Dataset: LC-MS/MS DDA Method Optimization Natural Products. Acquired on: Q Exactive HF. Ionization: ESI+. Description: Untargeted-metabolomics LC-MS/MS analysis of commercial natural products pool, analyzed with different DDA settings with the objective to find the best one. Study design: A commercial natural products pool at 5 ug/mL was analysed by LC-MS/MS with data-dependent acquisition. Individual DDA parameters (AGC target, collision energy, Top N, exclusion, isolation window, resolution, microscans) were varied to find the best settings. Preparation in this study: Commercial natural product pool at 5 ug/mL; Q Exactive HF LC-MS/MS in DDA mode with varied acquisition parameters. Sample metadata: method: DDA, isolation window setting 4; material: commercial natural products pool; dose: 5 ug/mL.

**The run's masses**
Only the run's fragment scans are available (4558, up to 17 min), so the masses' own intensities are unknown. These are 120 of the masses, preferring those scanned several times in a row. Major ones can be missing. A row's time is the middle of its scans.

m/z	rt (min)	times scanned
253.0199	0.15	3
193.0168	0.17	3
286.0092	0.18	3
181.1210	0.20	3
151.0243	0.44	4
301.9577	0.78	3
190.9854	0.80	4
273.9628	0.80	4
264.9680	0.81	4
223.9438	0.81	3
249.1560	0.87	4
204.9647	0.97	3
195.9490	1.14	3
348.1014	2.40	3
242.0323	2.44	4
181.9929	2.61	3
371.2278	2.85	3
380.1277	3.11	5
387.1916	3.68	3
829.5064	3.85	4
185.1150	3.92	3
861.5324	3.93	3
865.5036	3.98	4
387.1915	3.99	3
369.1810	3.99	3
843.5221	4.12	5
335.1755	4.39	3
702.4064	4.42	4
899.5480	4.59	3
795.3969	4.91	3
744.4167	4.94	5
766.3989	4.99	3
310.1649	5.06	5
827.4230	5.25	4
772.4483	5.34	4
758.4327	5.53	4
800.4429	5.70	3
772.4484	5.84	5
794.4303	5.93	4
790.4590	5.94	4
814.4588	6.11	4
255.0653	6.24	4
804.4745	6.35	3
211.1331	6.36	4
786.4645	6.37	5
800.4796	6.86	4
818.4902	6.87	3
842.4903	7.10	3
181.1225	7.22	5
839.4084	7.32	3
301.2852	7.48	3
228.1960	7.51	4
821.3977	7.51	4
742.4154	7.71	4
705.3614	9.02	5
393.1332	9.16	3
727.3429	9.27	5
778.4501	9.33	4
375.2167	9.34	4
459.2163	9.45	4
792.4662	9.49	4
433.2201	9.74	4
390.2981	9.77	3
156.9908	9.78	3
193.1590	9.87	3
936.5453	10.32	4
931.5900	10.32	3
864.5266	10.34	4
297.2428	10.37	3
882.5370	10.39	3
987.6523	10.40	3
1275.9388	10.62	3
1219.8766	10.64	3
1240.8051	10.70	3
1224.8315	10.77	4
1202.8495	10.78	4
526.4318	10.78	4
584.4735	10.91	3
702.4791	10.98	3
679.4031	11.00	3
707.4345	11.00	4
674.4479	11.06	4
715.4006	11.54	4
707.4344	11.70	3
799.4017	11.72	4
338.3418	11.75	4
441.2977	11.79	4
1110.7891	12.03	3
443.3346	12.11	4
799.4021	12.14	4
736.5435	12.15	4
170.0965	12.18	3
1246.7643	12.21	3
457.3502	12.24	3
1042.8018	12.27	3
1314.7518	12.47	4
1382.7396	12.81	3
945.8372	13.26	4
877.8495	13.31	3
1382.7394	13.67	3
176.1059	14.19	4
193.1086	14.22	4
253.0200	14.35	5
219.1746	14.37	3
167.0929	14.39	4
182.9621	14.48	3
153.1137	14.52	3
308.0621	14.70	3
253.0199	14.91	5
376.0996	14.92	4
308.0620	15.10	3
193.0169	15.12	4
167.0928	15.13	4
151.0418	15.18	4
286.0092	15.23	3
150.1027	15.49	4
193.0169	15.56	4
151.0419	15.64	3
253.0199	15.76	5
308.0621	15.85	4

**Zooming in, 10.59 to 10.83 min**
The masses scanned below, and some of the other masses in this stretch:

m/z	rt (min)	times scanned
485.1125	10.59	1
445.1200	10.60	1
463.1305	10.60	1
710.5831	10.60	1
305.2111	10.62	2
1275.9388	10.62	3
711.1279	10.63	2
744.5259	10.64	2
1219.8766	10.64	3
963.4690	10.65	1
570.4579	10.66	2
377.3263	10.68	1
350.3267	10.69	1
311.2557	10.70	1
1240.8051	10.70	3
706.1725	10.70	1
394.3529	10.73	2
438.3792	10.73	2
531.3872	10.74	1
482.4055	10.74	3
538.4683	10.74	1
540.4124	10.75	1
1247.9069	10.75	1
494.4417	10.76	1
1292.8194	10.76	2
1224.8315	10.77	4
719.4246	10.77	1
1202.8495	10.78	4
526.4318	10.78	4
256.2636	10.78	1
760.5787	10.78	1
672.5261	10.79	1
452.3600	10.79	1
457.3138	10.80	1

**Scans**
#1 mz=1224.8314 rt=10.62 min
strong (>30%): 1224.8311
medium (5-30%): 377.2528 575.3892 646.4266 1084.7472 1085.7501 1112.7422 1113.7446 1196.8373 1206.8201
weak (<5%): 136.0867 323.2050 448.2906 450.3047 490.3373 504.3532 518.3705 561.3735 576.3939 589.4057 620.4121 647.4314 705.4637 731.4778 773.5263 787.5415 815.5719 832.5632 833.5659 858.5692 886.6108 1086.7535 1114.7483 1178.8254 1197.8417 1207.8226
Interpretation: Assigned product ions: 1206.8201 C62H109N11NaO11+, 1196.8373 C61H111N11NaO11+, 1112.7422 C55H99N11NaO11+, 1084.7472 C54H99N11NaO10+. Likely formula C62H111N11O12 ([M+Na]+, ion C62H111N11NaO12+).
Candidates for C62H111N11O12 [M+Na]+, with the chance of each: 8% CC=CCC(C)C(O)C1C(=O)NC(CC)C(=O)N(C)CC(=O)N(C)C(CC(C)C)C(=O)NC(C(C)C)C(=O)N(C)C(CC(C)C)C(=O)NC(C)C(=O)N(C)CC(=O)N(C)C(CC(C)C)C(=O)N(C)C(CC(C)C)C(=O)N(C)C(C(C)C)C(=O)N1C | 5% CC=CCC(C)C(O)C1C(=O)NC(CC)C(=O)N(C)CC(=O)N(C)C(C)C(=O)NC(C(C)C)C(=O)N(C)C(CC(C)C)C(=O)NC(CC(C)C)C(=O)NC(C)C(=O)N(C)C(CC(C)C)C(=O)N(C)C(CC(C)C)C(=O)N(C)C(C(C)C)C(=O)N1C | 5% CC=CCC(C)C(O)C1C(=O)NC(CC)C(=O)N(C)CC(=O)N(C)C(C(C)CC)C(=O)NC(C(C)C)C(=O)N(C)C(CC(C)C)C(=O)NC(C)C(=O)NC(C)C(=O)N(C)C(CC(C)C)C(=O)N(C)C(CC(C)C)C(=O)N(C)C(C(C)C)C(=O)N1C | 5% CC=CCC(C)C(O)C1C(=O)NC(CC)C(=O)N(C)CC(=O)N(CC)C(C(C)C)C(=O)NC(C(C)C)C(=O)N(C)C(CC(C)C)C(=O)NC(C)C(=O)NC(C)C(=O)N(C)C(CC(C)C)C(=O)N(C)C(CC(C)C)C(=O)N(C)C(C(C)C)C(=O)N1C | 77% none of these

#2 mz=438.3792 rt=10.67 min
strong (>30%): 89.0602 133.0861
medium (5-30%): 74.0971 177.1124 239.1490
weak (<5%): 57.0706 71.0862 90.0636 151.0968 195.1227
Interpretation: Fragments: 239.1490 C10H23O6+, 57.0706 C4H9+. Likely formula C23H48O6 ([M+NH4]+, ion C23H52NO6+). Class: Organooxygen compounds.
Candidates for C23H48O6 [M+NH4]+, with the chance of each: 19% 2-[2-[2-[2-(2-tridecoxyethoxy)ethoxy]ethoxy]ethoxy]ethanol, CCCCCCCCCCCCCOCCOCCOCCOCCOCCO | 13% CCCCCCCCCCCC(C)OCCOCCOCCOCCOCCO (in silico) | 68% none of these

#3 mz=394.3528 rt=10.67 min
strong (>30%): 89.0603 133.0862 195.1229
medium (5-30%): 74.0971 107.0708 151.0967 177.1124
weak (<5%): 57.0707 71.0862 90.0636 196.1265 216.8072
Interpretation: Assigned ions: 195.1229 C8H19O5+, 151.0967 C6H15O4+, 107.0708 C4H11O3+, 57.0707 C4H9+. Likely formula C21H44O5 ([M+NH4]+, ion C21H48NO5+). Class: Organooxygen compounds.
Candidates for C21H44O5 [M+NH4]+, with the chance of each: 13% 2-[2-[2-(2-tridecoxyethoxy)ethoxy]ethoxy]ethanol, CCCCCCCCCCCCCOCCOCCOCCOCCO | 6% 2-[2-[2-(2-tridecan-7-yloxyethoxy)ethoxy]ethoxy]ethanol, CCCCCCC(CCCCCC)OCCOCCOCCOCCO | 4% CCCCCCCCCCCC(C)OCCOCCOCCOCCO (in silico) | 77% none of these

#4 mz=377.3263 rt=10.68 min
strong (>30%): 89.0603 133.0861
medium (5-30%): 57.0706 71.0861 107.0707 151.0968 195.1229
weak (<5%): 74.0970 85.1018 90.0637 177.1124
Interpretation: Comes out with scan 3, and together they fit one molecule, C21H44O5, as [M+NH4]+ there and [M+H]+ here. Peaks explained: 195.1229 C8H19O5+, 151.0968 C6H15O4+, 71.0861 C5H11+, 57.0706 C4H9+. Tentatively 2-[2-[2-(2-tridecoxyethoxy)ethoxy]ethoxy]ethanol, CCCCCCCCCCCCCOCCOCCOCCOCCO or a related isomer (C21H44O5, [M+H]+). Class: Organooxygen compounds.

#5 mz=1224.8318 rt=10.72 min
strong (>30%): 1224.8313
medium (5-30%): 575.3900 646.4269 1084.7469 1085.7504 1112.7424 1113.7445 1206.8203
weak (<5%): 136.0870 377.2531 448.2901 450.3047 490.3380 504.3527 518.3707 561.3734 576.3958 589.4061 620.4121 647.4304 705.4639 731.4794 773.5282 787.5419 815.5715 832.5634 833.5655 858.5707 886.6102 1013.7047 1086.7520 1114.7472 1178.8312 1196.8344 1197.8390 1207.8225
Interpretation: Fragments: 1206.8203 C62H109N11NaO11+, 1196.8344 C61H111N11NaO11+, 1112.7424 C55H99N11NaO11+, 1084.7469 C54H99N11NaO10+, 136.0870 C7H10N3+. The ion is C62H111N11NaO12+.

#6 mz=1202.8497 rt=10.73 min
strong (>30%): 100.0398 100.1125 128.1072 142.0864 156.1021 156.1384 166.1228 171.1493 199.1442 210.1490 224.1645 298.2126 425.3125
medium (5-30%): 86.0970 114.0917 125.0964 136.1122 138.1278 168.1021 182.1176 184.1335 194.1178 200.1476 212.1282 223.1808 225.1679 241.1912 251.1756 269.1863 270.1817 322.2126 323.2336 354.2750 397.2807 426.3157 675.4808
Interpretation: Elutes with scan 1, and the two masses fit one molecule, C62H111N11O12, as [M+Na]+ there and [M+H]+ here. That would make the ion C62H112N11O12+.

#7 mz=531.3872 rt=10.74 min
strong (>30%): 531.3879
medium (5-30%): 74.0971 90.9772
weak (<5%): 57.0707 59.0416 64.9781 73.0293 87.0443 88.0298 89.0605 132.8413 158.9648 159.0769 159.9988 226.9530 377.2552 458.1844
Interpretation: The ion is C27H56NaO8+. This ion alone may not settle the call.

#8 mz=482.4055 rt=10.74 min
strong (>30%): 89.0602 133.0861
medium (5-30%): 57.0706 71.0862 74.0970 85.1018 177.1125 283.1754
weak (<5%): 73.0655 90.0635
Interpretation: Fragment formulas: 85.1018 C6H13+, 71.0862 C5H11+, 57.0706 C4H9+. Likely formula C25H52O7 ([M+NH4]+, ion C25H56NO7+). Class: Organooxygen compounds.
Candidates for C25H52O7 [M+NH4]+, with the chance of each: 21% CCCCCCCCCCCCCOCCOCCOCCOCCOCCOCCO | 12% CCCCCCCCCCCC(C)OCCOCCOCCOCCOCCOCCO (in silico) | 3% CC(C)CCCCCCCCCCOCCOCCOCCOCCOCCOCCO | 64% none of these

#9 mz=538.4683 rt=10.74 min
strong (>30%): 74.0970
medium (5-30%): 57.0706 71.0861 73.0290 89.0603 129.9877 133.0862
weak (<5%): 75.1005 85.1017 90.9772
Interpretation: Fragment formulas: 73.0290 C3H5O2+, 71.0861 C5H11+, 57.0706 C4H9+. Tentative composition C29H64NO7+.

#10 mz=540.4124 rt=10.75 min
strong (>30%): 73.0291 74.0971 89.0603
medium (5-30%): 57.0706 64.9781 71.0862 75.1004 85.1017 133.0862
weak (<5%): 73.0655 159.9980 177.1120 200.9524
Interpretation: Assigned ions: 133.0862 C6H13O3+, 89.0603 C4H9O2+, 85.1017 C6H13+, 73.0291 C3H5O2+, 71.0862 C5H11+, 57.0706 C4H9+. The ion is C27H58NO9+.

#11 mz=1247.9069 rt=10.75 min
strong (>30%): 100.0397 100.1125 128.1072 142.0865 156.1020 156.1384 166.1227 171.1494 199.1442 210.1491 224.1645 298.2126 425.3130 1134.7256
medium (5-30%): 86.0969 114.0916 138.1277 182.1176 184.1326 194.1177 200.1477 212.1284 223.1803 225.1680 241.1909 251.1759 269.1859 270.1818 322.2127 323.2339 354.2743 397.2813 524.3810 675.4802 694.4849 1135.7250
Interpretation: Assigned product ions: 224.1645 C13H22NO2+, 199.1442 C10H19N2O2+, 156.1384 C9H18NO+, 100.1125 C6H14N+. Likely formula C64H115N11O12 ([M+NH4]+, ion C64H119N12O12+). Class: Peptidomimetics.
Candidates for C64H115N11O12 [M+NH4]+, with the chance of each: 19% CC=CCC(C)C(O)C1C(=O)NC(CC)C(=O)N(C)CC(=O)N(C)C(CC(C)C)C(=O)NC(C(C)C)C(=O)N(C)C(CC(C)C)C(=O)NC(C(C)C)C(=O)NC(C)C(=O)N(C)C(CC(C)C)C(=O)N(C)C(CC(C)C)C(=O)N(C)C(C(C)C)C(=O)N1C | 3% CC=CCC(C)C(O)C1C(=O)NC(CCC)C(=O)N(C)CC(=O)N(C)C(CC(C)C)C(=O)NC(CC(C)C)C(=O)N(C)C(CC(C)C)C(=O)NC(C)C(=O)NC(C)C(=O)N(C)C(CC(C)C)C(=O)N(C)C(CC(C)C)C(=O)N(C)C(C(C)C)C(=O)N1C | 78% none of these

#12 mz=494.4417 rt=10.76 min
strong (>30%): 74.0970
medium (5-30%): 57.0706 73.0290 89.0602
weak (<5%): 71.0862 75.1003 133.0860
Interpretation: Tentative composition C27H60NO6+.

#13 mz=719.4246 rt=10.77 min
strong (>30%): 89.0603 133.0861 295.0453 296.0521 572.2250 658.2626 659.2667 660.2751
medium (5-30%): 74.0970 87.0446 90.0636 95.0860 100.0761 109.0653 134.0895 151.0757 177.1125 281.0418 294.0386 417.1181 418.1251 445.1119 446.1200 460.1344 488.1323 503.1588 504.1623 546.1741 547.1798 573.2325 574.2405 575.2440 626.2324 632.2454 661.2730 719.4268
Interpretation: Tentative composition C40H60N2NaO8+. This ion alone may not settle the call.

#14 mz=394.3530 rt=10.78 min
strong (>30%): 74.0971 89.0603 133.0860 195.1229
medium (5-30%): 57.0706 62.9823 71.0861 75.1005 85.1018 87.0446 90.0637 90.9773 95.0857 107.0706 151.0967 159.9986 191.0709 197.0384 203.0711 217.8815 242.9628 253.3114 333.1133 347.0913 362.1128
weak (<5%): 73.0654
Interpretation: Elutes with scan 4, and the two masses fit one molecule, C21H44O5, as [M+H]+ there and [M+NH4]+ here. So this ion is probably C21H48NO5+.

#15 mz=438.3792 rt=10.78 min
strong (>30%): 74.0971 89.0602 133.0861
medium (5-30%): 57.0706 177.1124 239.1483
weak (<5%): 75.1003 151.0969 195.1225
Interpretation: Assigned product ions: 239.1483 C10H23O6+, 151.0969 C6H15O4+, 57.0706 C4H9+. The ion is C23H52NO6+. Class: Organooxygen compounds.

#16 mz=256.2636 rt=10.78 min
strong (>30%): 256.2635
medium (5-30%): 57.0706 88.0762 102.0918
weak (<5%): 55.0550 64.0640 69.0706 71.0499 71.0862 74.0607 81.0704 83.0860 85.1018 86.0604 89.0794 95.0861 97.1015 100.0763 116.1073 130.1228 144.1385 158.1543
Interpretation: Assigned product ions: 116.1073 C6H14NO+, 102.0918 C5H12NO+, 88.0762 C4H10NO+, 74.0607 C3H8NO+, 71.0862 C5H11+, 57.0706 C4H9+. [M+H]+ of C16H33NO; probably Palmitamide, CCCCCCCCCCCCCCCC(N)=O or a near isomer. Class: Fatty Acyls.

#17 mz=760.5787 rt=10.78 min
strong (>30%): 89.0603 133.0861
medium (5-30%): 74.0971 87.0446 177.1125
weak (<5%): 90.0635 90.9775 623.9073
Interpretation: Fragments: 133.0861 C6H13O3+, 89.0603 C4H9O2+, 87.0446 C4H7O2+. Tentatively CCCCCCCCCCCCCCOCCOCCOCCOCCOCCOCCOCCOCCOCCOCCOCCOCCO or a related isomer (C38H78O13, [M+NH4]+). Class: Organooxygen compounds.

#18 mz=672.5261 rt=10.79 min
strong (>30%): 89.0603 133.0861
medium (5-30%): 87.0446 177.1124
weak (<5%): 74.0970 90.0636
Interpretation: Assigned ions: 177.1124 C8H17O4+, 133.0861 C6H13O3+, 89.0603 C4H9O2+, 87.0446 C4H7O2+. [M+NH4]+ of C34H70O11; probably CCCCCCCCCCCCCCOCCOCCOCCOCCOCCOCCOCCOCCOCCOCCO or a near isomer. Class: Organooxygen compounds.

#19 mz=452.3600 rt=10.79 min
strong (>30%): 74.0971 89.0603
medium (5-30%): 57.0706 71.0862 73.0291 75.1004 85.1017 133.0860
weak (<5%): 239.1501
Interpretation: Assigned product ions: 133.0860 C6H13O3+, 89.0603 C4H9O2+, 73.0291 C3H5O2+, 57.0706 C4H9+. Tentative composition C23H50NO7+.

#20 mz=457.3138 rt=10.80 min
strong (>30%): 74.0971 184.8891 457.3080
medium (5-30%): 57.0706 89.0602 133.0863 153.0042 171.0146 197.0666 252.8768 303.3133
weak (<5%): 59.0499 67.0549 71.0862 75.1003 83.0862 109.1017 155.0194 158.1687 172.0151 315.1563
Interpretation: Low-mass fragments fit 133.0863 C6H13O3+, 89.0602 C4H9O2+.

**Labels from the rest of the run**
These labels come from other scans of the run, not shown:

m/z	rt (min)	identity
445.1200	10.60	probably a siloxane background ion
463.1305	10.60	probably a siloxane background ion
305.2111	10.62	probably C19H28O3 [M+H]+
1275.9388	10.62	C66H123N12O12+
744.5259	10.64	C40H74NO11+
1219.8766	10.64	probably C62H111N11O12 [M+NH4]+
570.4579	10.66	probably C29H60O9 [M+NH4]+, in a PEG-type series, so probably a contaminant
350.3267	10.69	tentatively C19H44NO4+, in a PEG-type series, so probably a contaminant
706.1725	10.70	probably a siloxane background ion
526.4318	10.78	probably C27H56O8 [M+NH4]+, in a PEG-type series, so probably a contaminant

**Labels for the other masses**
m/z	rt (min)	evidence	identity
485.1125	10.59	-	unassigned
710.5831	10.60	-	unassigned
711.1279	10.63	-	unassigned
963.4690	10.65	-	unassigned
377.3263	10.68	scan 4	tentatively 2-[2-[2-(2-tridecoxyethoxy)ethoxy]ethoxy]ethanol or an isomer, C21H44O5 [M+H]+, usually a lab contaminant
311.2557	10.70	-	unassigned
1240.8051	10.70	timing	probably [M+K]+ of the molecule that gives 1202.8495 (C62H111N11O12)
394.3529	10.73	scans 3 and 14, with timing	probably [M+NH4]+ of the molecule that gives 377.3263 (C21H44O5), usually a lab contaminant
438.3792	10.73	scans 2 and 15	probably C23H48O6 [M+NH4]+, in a PEG-type series, so probably a contaminant
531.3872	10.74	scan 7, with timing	probably [M+Na]+ of the molecule that gives 526.4318 (C27H56O8), in a PEG-type series, so probably a contaminant
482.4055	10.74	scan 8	probably C25H52O7 [M+NH4]+, in a PEG-type series, so probably a contaminant
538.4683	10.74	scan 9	tentatively C29H64NO7+
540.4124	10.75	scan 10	C27H58NO9+
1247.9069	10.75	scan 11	probably C64H115N11O12 [M+NH4]+
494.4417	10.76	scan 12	tentatively C27H60NO6+
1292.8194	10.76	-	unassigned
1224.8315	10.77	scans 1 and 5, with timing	probably [M+Na]+ of the molecule that gives 1202.8495 (C62H111N11O12)
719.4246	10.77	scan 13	tentatively C40H60N2NaO8+
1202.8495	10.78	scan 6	probably C62H111N11O12 [M+H]+
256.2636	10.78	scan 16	likely Palmitamide or an isomer, C16H33NO [M+H]+, usually a lab contaminant
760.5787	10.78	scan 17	tentatively CCCCCCCCCCCCCCOCCOCCOCCOCCOCCOCCOCCOCCOCCOCCOCCOCCO or an isomer, C38H78O13 [M+NH4]+, usually a lab contaminant
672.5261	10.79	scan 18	likely CCCCCCCCCCCCCCOCCOCCOCCOCCOCCOCCOCCOCCOCCOCCO or an isomer, C34H70O11 [M+NH4]+, usually a lab contaminant
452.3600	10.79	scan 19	tentatively C23H50NO7+
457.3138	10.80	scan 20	unassigned

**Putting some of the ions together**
- At 10.68 min, 2 masses probably come from one molecule, tentatively 2-[2-[2-(2-tridecoxyethoxy)ethoxy]ethoxy]ethanol or an isomer (C21H44O5), usually a lab contaminant: 377.3263 [M+H]+ and 394.3529 [M+NH4]+.
- At 10.78 min, 3 masses probably come from one molecule, C62H111N11O12: 1202.8495 [M+H]+, 1224.8315 [M+Na]+ and 1240.8051 [M+K]+.
- At 10.78 min, 2 masses probably come from one molecule, C27H56O8, in a PEG-type series, so probably a contaminant: 526.4318 [M+NH4]+ and 531.3872 [M+Na]+.